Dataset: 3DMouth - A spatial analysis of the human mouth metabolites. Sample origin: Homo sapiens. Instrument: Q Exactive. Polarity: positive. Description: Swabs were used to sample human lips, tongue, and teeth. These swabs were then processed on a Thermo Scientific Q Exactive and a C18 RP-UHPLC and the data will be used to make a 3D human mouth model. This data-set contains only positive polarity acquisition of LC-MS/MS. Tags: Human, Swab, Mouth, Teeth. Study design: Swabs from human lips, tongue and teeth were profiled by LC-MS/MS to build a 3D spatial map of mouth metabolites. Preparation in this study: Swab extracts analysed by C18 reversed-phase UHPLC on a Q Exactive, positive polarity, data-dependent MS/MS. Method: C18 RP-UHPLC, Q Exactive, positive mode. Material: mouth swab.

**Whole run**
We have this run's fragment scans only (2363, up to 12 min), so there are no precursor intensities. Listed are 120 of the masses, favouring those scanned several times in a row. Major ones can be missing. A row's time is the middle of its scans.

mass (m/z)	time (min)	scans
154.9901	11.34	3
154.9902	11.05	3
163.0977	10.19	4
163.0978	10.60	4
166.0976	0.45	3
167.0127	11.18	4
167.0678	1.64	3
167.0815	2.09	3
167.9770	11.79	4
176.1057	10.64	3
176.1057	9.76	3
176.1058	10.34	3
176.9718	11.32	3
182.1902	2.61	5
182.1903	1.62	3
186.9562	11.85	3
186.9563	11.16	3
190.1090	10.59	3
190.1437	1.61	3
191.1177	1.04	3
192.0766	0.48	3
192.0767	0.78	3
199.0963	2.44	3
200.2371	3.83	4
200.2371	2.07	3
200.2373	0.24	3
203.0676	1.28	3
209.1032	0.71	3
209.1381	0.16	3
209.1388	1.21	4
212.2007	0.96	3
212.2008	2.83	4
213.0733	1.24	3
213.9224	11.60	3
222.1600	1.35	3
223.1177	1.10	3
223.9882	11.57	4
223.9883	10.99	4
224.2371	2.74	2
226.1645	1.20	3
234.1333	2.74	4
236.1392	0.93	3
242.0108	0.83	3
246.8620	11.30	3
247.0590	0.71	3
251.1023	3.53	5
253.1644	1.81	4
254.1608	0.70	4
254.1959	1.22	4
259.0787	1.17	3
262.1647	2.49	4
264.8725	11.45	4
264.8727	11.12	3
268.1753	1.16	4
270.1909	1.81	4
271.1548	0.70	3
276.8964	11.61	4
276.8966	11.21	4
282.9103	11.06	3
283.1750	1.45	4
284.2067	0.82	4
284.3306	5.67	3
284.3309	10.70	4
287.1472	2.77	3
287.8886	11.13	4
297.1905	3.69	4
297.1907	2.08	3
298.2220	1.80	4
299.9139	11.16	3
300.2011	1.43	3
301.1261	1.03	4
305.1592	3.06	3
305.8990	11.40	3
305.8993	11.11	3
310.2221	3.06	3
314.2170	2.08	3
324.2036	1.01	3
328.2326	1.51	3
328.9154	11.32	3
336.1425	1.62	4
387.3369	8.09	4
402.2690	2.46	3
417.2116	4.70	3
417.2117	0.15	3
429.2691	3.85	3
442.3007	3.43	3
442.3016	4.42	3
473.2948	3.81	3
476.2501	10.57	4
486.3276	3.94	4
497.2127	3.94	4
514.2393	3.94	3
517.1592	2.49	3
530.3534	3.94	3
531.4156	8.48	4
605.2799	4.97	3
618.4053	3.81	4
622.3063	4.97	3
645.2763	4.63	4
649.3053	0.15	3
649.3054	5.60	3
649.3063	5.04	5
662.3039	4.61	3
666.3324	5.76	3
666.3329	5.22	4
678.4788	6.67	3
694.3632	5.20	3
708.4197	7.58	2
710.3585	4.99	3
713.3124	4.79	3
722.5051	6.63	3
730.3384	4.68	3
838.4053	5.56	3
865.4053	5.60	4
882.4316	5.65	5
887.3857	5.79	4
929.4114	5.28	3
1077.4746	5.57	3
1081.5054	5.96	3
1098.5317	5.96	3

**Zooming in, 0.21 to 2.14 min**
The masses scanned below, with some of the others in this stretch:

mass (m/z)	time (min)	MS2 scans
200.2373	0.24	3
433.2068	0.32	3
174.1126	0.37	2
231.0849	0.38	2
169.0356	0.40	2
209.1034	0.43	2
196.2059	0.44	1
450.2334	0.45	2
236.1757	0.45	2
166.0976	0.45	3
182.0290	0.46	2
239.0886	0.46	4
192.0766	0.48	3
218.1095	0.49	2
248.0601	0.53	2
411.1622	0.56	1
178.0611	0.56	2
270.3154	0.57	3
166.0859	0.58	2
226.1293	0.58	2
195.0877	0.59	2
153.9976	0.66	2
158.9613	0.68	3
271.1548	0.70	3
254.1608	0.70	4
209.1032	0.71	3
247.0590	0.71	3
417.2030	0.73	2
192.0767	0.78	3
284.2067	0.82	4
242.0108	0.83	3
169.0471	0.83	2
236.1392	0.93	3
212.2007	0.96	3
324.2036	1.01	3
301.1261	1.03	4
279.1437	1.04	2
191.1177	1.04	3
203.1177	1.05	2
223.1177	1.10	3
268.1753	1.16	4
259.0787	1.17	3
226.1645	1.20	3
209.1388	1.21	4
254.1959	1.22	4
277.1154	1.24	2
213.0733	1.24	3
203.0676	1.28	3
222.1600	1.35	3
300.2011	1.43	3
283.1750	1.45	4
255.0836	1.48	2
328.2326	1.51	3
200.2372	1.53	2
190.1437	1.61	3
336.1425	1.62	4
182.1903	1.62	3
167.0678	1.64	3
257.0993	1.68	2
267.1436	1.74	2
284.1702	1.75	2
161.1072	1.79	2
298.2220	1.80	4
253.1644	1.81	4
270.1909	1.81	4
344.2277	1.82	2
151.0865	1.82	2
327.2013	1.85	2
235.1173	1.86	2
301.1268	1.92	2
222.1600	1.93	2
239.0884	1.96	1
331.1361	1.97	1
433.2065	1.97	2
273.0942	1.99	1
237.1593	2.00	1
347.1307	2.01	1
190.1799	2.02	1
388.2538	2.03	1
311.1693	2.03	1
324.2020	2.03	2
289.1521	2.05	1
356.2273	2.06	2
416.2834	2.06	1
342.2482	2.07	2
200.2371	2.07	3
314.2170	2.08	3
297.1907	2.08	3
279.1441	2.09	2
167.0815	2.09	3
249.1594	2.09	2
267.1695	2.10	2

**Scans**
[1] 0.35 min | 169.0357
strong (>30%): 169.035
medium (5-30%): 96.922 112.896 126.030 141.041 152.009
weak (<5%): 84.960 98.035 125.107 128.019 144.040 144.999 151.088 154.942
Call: [M+H]+ of C5H4N4O3; best candidate, uncertain: Uric acid, O=c1[nH]c(=O)c2[nH]c(O)nc2[nH]1. This scan alone may not settle the call. Confidence 0.58.
Fragment ions: m/z 169.035 C5H5N4O3+ (precursor) | m/z 141.041 C4H5N4O2+ loss of CO | m/z 126.030 C4H4N3O2+ loss of HNCO | m/z 98.035 C3H4N3O+ loss of C2HNO2
Possible structures for C5H4N4O3 [M+H]+ (probability): Uric acid, O=c1[nH]c(=O)c2[nH]c(O)nc2[nH]1, p=58% | something else, p=42%

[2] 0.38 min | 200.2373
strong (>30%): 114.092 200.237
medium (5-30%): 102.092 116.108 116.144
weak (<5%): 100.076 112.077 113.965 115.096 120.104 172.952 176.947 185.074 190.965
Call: Best ion formula, uncertain: C13H30N+.

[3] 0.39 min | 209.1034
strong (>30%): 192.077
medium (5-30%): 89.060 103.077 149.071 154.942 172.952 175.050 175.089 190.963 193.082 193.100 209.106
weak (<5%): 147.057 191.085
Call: The ion is C9H13N4O2+. This scan alone may not settle the call. Confidence 0.98.
Fragment ions: m/z 192.077 C9H10N3O2+ loss of NH3 | m/z 149.071 C8H9N2O+ loss of CH4N2O | m/z 103.077 C5H11O2+
Possible structures (probability): [3-(carbamoylamino)-4-methylphenyl]urea, Cc1ccc(NC(N)=O)cc1NC(N)=O as [M+H]+, p=17% | [3-(carbamoylamino)-2-methylphenyl]urea, Cc1c(NC(N)=O)cccc1NC(N)=O as [M+H]+, p=5% | (3-isocyanato-4-methylphenyl)urea, Cc1ccc(NC(N)=O)cc1N=C=O as [M+NH4]+, p=5% | something else, p=73%

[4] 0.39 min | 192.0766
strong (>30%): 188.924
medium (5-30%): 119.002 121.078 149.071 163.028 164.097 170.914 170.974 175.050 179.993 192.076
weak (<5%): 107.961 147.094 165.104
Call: The ion is C9H10N3O2+. This scan alone may not settle the call. Some main peaks are unassigned, so the spectrum may be mixed.

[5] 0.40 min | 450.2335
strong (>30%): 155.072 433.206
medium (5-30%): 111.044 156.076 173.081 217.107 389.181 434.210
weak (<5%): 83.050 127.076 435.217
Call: Likely 1,4,7,14,17,20-hexaoxacyclohexacosane-8,13,21,26-tetrone, O=C1CCCCC(=O)OCCOCCOC(=O)CCCCC(=O)OCCOCCO1 (C20H32O10, [M+NH4]+). Confidence 0.74. Likely class: Carboxylic acids and derivatives.
Fragment ions: m/z 433.206 C20H33O10+ loss of NH3 | m/z 389.181 C18H29O9+ loss of C2H7NO | m/z 217.107 C10H17O5+ | m/z 173.081 C8H13O4+ | m/z 111.044 C6H7O2+
Possible structures for C20H32O10 [M+NH4]+ (probability): 1,4,7,14,17,20-hexaoxacyclohexacosane-8,13,21,26-tetrone, O=C1CCCCC(=O)OCCOCCOC(=O)CCCCC(=O)OCCOCCO1, p=74% | something else, p=26%

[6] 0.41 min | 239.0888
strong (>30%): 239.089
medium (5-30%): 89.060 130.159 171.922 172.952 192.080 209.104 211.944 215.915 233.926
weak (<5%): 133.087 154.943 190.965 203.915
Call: The ion is C10H16NaO5+. This ion alone may not settle the call.

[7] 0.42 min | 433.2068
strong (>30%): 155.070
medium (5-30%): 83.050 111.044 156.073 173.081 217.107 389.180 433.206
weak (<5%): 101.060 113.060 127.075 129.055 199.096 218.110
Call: [M+H]+ of C20H32O10; best candidate, uncertain: 1,4,7,14,17,20-hexaoxacyclohexacosane-8,13,21,26-tetrone, O=C1CCCCC(=O)OCCOCCOC(=O)CCCCC(=O)OCCOCCO1. Confidence 0.67.
Fragment ions: m/z 433.206 C20H33O10+ (precursor) | m/z 389.180 C18H29O9+ loss of C2H4O | m/z 217.107 C10H17O5+ | m/z 173.081 C8H13O4+ | m/z 129.055 C6H9O3+ | m/z 127.075 C7H11O2+ | m/z 111.044 C6H7O2+ | m/z 83.050 C5H7O+
Possible structures for C20H32O10 [M+H]+ (probability): 1,4,7,14,17,20-hexaoxacyclohexacosane-8,13,21,26-tetrone, O=C1CCCCC(=O)OCCOCCOC(=O)CCCCC(=O)OCCOCCO1, p=67% | something else, p=33%

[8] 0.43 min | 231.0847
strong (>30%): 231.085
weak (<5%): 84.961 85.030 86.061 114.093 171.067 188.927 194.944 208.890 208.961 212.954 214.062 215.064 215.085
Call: Best ion formula, uncertain: C9H12N4NaO2+. This ion alone may not settle the call.

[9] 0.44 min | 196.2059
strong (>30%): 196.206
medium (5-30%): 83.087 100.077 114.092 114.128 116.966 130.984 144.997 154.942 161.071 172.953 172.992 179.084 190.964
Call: Best ion formula, uncertain: C13H26N+. This scan alone may not settle the call.

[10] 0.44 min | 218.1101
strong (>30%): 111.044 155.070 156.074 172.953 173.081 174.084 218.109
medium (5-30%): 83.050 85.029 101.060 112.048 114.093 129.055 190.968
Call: [M+H]+ of C10H16O5; best candidate, uncertain: Lactone G (AA-DEG), O=C1CCCCC(=O)OCCOCCO1. What was isolated is the M+1 isotope of that ion. Confidence 0.58.

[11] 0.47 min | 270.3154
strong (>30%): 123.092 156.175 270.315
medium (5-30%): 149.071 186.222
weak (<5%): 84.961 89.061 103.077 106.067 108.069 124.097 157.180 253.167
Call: The ion is C18H40N+. This scan alone may not settle the call.

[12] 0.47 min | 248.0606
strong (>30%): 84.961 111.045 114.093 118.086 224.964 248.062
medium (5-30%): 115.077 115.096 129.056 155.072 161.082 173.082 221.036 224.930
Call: Fragments with one fitting formula: 118.086 C5H12NO2+.

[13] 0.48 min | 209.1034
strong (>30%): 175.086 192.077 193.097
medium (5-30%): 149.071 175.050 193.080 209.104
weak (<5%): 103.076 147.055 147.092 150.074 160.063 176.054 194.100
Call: Ion C9H13N4O2+, likely [M+H]+ of C9H12N4O2; structure open. Confidence 0.72.
Fragment ions: m/z 209.104 C9H13N4O2+ (precursor) | m/z 192.077 C9H10N3O2+ loss of NH3 | m/z 149.071 C8H9N2O+ loss of CH4N2O
Possible structures for C9H12N4O2 [M+H]+ (probability): [3-(carbamoylamino)-4-methylphenyl]urea, Cc1ccc(NC(N)=O)cc1NC(N)=O, p=41% | [3-(carbamoylamino)-2-methylphenyl]urea, Cc1c(NC(N)=O)cccc1NC(N)=O, p=3% | something else, p=56%

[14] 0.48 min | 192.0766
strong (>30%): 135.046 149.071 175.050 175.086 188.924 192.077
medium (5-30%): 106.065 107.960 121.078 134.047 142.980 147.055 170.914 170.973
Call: Elutes with scan 13, and the two masses fit one molecule, C9H12N4O2, as [M+H]+ there and [M+H-NH3]+ here. So this ion is probably C9H10N3O2+.
Fragment ions: m/z 192.077 C9H10N3O2+ (precursor) | m/z 175.050 C9H7N2O2+ loss of NH3 | m/z 149.071 C8H9N2O+ loss of HNCO | m/z 147.055 C8H7N2O+ loss of CH3NO | m/z 135.046 C8H7O2+ loss of CH3N3 | m/z 121.078 C7H9N2+ loss of C2HNO2 | m/z 106.065 C7H8N+ loss of C2H2N2O2

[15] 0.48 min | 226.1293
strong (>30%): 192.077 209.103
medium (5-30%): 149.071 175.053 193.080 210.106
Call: Best ion formula, uncertain: C9H16N5O2+. Some main peaks are unassigned, so the spectrum may be mixed.

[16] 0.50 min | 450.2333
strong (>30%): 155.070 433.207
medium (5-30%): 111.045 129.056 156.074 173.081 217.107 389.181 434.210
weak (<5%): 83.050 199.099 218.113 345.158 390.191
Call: Likely 1,4,7,14,17,20-hexaoxacyclohexacosane-8,13,21,26-tetrone, O=C1CCCCC(=O)OCCOCCOC(=O)CCCCC(=O)OCCOCCO1 (C20H32O10, [M+NH4]+). Confidence 0.74. Likely class: Carboxylic acids and derivatives.
Fragment ions: m/z 433.207 C20H33O10+ loss of NH3 | m/z 389.181 C18H29O9+ loss of C2H7NO | m/z 217.107 C10H17O5+ | m/z 173.081 C8H13O4+ | m/z 129.056 C6H9O3+ | m/z 111.045 C6H7O2+ | m/z 83.050 C5H7O+
Possible structures for C20H32O10 [M+NH4]+ (probability): 1,4,7,14,17,20-hexaoxacyclohexacosane-8,13,21,26-tetrone, O=C1CCCCC(=O)OCCOCCOC(=O)CCCCC(=O)OCCOCCO1, p=74% | something else, p=26%

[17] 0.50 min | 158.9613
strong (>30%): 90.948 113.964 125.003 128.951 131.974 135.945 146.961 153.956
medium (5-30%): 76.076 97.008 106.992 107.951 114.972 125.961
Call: Reads as salt cluster ion. Confidence 0.80.

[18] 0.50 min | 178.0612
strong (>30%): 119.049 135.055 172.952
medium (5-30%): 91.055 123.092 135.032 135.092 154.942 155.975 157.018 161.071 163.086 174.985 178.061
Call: The ion is C8H8N3O2+. Some main peaks are unassigned, so the spectrum may be mixed.

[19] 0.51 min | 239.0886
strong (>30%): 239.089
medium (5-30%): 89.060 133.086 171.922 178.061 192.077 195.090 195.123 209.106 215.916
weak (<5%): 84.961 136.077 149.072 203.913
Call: The ion is C10H16NaO5+. This ion alone may not settle the call.

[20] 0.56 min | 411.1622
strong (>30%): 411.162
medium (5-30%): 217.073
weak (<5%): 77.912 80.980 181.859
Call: The ion is C18H28NaO9+. This ion alone may not settle the call. Confidence 0.97.
Fragment ions: m/z 411.162 C18H28NaO9+ (precursor) | m/z 217.073 C9H13O6+

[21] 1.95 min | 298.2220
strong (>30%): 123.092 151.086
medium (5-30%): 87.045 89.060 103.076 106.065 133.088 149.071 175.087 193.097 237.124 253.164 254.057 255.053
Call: Neutral losses: C2H7N to 253.164. Fragments with one fitting formula: 89.060 C4H9O2+, 87.045 C4H7O2+.

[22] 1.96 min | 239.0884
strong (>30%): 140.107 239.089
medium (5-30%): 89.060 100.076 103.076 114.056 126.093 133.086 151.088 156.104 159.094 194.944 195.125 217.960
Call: The ion is C10H16NaO5+. This ion alone may not settle the call.

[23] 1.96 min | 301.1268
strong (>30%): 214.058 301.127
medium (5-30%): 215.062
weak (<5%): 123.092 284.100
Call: Ion C13H18N4NaO3+, likely [M+Na]+ of C13H18N4O3; structure open. This ion alone may not settle the call. Confidence 0.80.
Fragment ions: m/z 301.127 C13H18N4NaO3+ (precursor) | m/z 214.058 C9H9N3NaO2+ loss of C4H9NO | m/z 123.092 C7H11N2+

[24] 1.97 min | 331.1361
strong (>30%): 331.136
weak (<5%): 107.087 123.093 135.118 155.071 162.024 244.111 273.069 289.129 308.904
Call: The ion is C13H24NaO8+. This ion alone may not settle the call.

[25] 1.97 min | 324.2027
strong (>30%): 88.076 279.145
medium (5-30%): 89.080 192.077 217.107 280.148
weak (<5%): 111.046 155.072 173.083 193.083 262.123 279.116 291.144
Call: The ion is C14H30NO7+. This scan alone may not settle the call. Confidence 0.90.
Fragment ions: m/z 279.145 C12H23O7+ loss of C2H7N

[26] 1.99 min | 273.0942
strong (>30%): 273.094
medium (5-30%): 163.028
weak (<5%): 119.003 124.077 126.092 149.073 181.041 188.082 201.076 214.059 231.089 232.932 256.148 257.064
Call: The ion is C10H18NaO7+. This ion alone may not settle the call.

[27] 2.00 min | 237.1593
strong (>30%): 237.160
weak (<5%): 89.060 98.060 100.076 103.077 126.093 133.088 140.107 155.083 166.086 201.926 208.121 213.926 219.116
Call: Best ion formula, uncertain: C13H21N2O2+. This scan alone may not settle the call. Confidence 0.81.
Fragment ions: m/z 237.160 C13H21N2O2+ (precursor) | m/z 166.086 C9H12NO2+ loss of C4H9N | m/z 140.107 C8H14NO+ loss of C5H7NO | m/z 126.093 C7H12NO+ | m/z 103.077 C5H11O2+ | m/z 100.076 C5H10NO+ | m/z 98.060 C5H8NO+

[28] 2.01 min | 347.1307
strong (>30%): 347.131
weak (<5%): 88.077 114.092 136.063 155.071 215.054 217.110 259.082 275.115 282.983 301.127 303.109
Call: Neutral losses: CH2O2 to 301.127. Fragments with one fitting formula: 88.077 C4H10NO+.

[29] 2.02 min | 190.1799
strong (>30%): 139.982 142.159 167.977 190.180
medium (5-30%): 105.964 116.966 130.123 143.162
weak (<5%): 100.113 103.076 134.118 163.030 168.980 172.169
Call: Ion C10H24NO2+, likely [M+H]+ of C10H23NO2; structure open.

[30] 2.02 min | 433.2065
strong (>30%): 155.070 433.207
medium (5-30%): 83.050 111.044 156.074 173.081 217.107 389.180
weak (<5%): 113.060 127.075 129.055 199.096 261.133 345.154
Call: [M+H]+ of C20H32O10; best candidate, uncertain: 1,4,7,14,17,20-hexaoxacyclohexacosane-8,13,21,26-tetrone, O=C1CCCCC(=O)OCCOCCOC(=O)CCCCC(=O)OCCOCCO1. Confidence 0.67. Likely class: Carboxylic acids and derivatives.
Fragment ions: m/z 433.207 C20H33O10+ (precursor) | m/z 389.180 C18H29O9+ loss of C2H4O | m/z 217.107 C10H17O5+ | m/z 173.081 C8H13O4+ | m/z 129.055 C6H9O3+ | m/z 127.075 C7H11O2+ | m/z 111.044 C6H7O2+ | m/z 83.050 C5H7O+
Possible structures for C20H32O10 [M+H]+ (probability): 1,4,7,14,17,20-hexaoxacyclohexacosane-8,13,21,26-tetrone, O=C1CCCCC(=O)OCCOCCOC(=O)CCCCC(=O)OCCOCCO1, p=67% | something else, p=33%

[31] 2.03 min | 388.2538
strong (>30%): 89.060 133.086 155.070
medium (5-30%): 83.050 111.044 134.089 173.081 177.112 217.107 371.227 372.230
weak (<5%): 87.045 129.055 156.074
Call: [M+NH4]+ of C16H34O9; best candidate, uncertain: Octaethylene glycol, OCCOCCOCCOCCOCCOCCOCCOCCO. Confidence 0.54.
Fragment ions: m/z 371.227 C16H35O9+ loss of NH3 | m/z 177.112 C8H17O4+ | m/z 173.081 C8H13O4+ | m/z 129.055 C6H9O3+ | m/z 111.044 C6H7O2+ | m/z 89.060 C4H9O2+ | m/z 87.045 C4H7O2+ | m/z 83.050 C5H7O+
Possible structures for C16H34O9 [M+NH4]+ (probability): Octaethylene glycol, OCCOCCOCCOCCOCCOCCOCCOCCO, p=54% | something else, p=46%

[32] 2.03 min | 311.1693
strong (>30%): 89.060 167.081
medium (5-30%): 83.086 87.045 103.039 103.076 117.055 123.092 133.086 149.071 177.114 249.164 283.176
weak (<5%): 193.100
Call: Best ion formula, uncertain: C13H27O8+. Some main peaks are unassigned, so the spectrum may be mixed.

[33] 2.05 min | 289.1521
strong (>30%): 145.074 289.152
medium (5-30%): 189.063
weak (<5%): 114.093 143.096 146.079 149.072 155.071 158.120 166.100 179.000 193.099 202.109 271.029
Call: Best ion formula, uncertain: C14H22N2NaO3+. Confidence 0.69.
Fragment ions: m/z 289.152 C14H22N2NaO3+ (precursor) | m/z 189.063 C8H10N2NaO2+ | m/z 158.120 C8H16NO2+ | m/z 145.074 C7H10N2Na+ | m/z 114.093 C6H12NO+

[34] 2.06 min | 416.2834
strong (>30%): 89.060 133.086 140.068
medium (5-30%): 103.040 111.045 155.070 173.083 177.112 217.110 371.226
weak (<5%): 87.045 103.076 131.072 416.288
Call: Ion C18H42NO9+, likely [M+NH4]+ of C18H38O9; structure open. This scan alone may not settle the call. Confidence 0.78.
Fragment ions: m/z 416.288 C18H42NO9+ (precursor) | m/z 371.226 C16H35O9+ loss of C2H7N | m/z 177.112 C8H17O4+ | m/z 173.083 C8H13O4+ | m/z 111.045 C6H7O2+ | m/z 103.040 C4H7O3+ | m/z 89.060 C4H9O2+ | m/z 87.045 C4H7O2+
Possible structures for C18H38O9 [M+NH4]+ (probability): 3,6,9,12,15,18,21,24-octaoxahexacosan-1-ol, CCOCCOCCOCCOCCOCCOCCOCCOCCO, p=30% | something else, p=70%

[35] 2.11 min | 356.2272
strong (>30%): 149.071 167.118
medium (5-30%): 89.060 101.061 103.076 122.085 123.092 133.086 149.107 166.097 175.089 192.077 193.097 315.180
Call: Best ion formula, uncertain: C15H34NO8+. The call may need more than this one scan. Some main peaks are unassigned, so the spectrum may be mixed.

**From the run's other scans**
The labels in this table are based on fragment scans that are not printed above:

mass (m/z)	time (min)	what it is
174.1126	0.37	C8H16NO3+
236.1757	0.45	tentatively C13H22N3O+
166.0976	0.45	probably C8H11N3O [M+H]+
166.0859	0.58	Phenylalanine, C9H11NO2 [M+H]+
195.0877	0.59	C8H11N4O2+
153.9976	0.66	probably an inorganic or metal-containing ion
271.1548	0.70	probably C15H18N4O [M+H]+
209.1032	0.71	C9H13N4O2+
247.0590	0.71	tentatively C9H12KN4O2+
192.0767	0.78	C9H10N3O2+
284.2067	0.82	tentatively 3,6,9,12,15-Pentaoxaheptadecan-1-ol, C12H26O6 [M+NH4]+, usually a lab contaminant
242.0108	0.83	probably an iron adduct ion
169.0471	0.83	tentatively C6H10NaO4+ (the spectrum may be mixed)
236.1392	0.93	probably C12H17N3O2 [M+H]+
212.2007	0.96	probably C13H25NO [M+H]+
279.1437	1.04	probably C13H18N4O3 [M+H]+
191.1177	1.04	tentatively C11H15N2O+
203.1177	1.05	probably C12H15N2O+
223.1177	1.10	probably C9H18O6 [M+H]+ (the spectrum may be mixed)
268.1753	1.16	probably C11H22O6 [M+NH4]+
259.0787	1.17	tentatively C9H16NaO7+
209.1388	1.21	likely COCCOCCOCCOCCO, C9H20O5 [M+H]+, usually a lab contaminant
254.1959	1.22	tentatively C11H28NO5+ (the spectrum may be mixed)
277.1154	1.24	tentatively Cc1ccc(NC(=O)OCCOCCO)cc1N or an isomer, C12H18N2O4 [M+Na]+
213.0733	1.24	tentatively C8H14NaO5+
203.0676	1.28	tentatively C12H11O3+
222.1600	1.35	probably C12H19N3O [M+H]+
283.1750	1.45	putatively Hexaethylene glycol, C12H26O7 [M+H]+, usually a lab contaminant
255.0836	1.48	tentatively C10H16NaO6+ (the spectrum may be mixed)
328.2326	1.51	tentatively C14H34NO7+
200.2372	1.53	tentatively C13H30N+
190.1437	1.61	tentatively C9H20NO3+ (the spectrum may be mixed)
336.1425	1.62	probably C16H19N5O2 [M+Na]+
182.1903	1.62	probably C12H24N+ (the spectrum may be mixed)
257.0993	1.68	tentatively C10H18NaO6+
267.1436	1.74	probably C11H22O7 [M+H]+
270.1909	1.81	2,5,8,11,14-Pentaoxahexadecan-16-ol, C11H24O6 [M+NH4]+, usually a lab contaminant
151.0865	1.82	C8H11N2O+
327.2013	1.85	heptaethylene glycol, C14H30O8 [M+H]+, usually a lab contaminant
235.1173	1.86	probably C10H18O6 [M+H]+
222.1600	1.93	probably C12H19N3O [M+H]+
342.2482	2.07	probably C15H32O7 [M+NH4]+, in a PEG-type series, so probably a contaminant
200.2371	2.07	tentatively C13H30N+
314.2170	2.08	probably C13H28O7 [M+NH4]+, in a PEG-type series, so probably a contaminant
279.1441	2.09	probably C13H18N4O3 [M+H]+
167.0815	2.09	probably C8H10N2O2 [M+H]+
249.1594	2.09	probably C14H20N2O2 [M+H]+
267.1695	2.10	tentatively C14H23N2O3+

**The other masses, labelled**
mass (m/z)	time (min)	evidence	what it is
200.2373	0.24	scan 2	tentatively C13H30N+
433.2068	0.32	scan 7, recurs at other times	tentatively 1,4,7,14,17,20-hexaoxacyclohexacosane-8,13,21,26-tetrone, C20H32O10 [M+H]+, usually a lab contaminant (perhaps background, or a peak's tail)
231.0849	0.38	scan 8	tentatively C9H12N4NaO2+
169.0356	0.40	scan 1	tentatively Uric acid, C5H4N4O3 [M+H]+
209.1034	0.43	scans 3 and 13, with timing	probably [M+NH4]+ of the molecule that gives 192.0766 (C9H9N3O2)
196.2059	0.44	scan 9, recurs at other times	tentatively C13H26N+ (perhaps background, or a peak's tail)
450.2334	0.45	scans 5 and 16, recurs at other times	likely 1,4,7,14,17,20-hexaoxacyclohexacosane-8,13,21,26-tetrone, C20H32O10 [M+NH4]+, usually a lab contaminant (perhaps background, or a peak's tail)
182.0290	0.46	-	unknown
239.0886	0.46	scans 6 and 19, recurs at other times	probably C10H16NaO5+ (perhaps background, or a peak's tail)
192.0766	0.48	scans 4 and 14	probably C9H9N3O2 [M+H]+
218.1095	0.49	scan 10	perhaps an isotope peak of C10H17O5+
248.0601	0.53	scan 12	unknown
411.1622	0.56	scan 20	probably C18H28NaO9+
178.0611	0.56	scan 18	probably C8H8N3O2+ (the spectrum may be mixed)
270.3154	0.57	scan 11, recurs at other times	probably C18H40N+ (perhaps background, or a peak's tail)
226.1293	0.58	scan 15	tentatively C9H16N5O2+ (the spectrum may be mixed)
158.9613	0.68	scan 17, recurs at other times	probably a salt cluster ion (perhaps background, or a peak's tail)
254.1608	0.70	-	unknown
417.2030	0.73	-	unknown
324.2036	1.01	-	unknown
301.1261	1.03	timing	probably [M+Na]+ of the molecule that gives 279.1437 (C13H18N4O3)
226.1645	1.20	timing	probably [M+NH4]+ of the molecule that gives 209.1388 (likely COCCOCCOCCOCCO), usually a lab contaminant
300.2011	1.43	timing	probably [M+NH4]+ of the molecule that gives 283.1750 (putatively Hexaethylene glycol), usually a lab contaminant
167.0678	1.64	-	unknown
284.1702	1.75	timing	probably [M+NH4]+ of the molecule that gives 267.1436 (C11H22O7)
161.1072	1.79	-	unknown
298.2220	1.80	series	likely a PEG-type polymer or detergent, in a series 44.026 Da apart in neutral mass
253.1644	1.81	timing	probably [M+H]+ of the molecule that gives 270.1909 (2,5,8,11,14-Pentaoxahexadecan-16-ol), usually a lab contaminant
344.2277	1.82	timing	probably [M+NH4]+ of the molecule that gives 327.2013 (heptaethylene glycol), usually a lab contaminant
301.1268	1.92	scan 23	probably C13H18N4O3 [M+Na]+
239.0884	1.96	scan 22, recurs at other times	probably C10H16NaO5+ (perhaps background, or a peak's tail)
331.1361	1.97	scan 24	probably C13H24NaO8+
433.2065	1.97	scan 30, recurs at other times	tentatively 1,4,7,14,17,20-hexaoxacyclohexacosane-8,13,21,26-tetrone, C20H32O10 [M+H]+, usually a lab contaminant (perhaps background, or a peak's tail)
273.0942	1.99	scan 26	probably C10H18NaO7+
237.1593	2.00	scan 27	tentatively C13H21N2O2+
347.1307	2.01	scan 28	unknown
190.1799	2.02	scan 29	probably C10H23NO2 [M+H]+
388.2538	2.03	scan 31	tentatively Octaethylene glycol, C16H34O9 [M+NH4]+, usually a lab contaminant
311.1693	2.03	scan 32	tentatively C13H27O8+ (the spectrum may be mixed)
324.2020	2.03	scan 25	probably C14H30NO7+
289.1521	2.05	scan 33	tentatively C14H22N2NaO3+
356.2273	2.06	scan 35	tentatively C15H34NO8+ (the spectrum may be mixed)
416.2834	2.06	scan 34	probably C18H38O9 [M+NH4]+
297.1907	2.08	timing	probably [M+H]+ of the molecule that gives 314.2170 (C13H28O7), in a PEG-type series, so probably a contaminant

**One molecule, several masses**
- At 0.48 min, 2 masses probably come from one molecule, C9H9N3O2: 192.0766 [M+H]+ and 209.1034 [M+NH4]+.
- At 1.04 min, 2 masses probably come from one molecule, C13H18N4O3: 279.1437 [M+H]+ and 301.1261 [M+Na]+.
- At 1.21 min, 2 masses probably come from one molecule, likely COCCOCCOCCOCCO (C9H20O5), usually a lab contaminant: 209.1388 [M+H]+ and 226.1645 [M+NH4]+.
- At 1.45 min, 2 masses probably come from one molecule, putatively Hexaethylene glycol (C12H26O7), usually a lab contaminant: 283.1750 [M+H]+ and 300.2011 [M+NH4]+.
- At 1.74 min, 2 masses probably come from one molecule, C11H22O7: 267.1436 [M+H]+ and 284.1702 [M+NH4]+.
- At 1.81 min, 2 masses probably come from one molecule, 2,5,8,11,14-Pentaoxahexadecan-16-ol (C11H24O6), usually a lab contaminant: 270.1909 [M+NH4]+ and 253.1644 [M+H]+.
- At 1.85 min, 2 masses probably come from one molecule, heptaethylene glycol (C14H30O8), usually a lab contaminant: 327.2013 [M+H]+ and 344.2277 [M+NH4]+.
- At 2.08 min, 2 masses probably come from one molecule, C13H28O7, in a PEG-type series, so probably a contaminant: 314.2170 [M+NH4]+ and 297.1907 [M+H]+.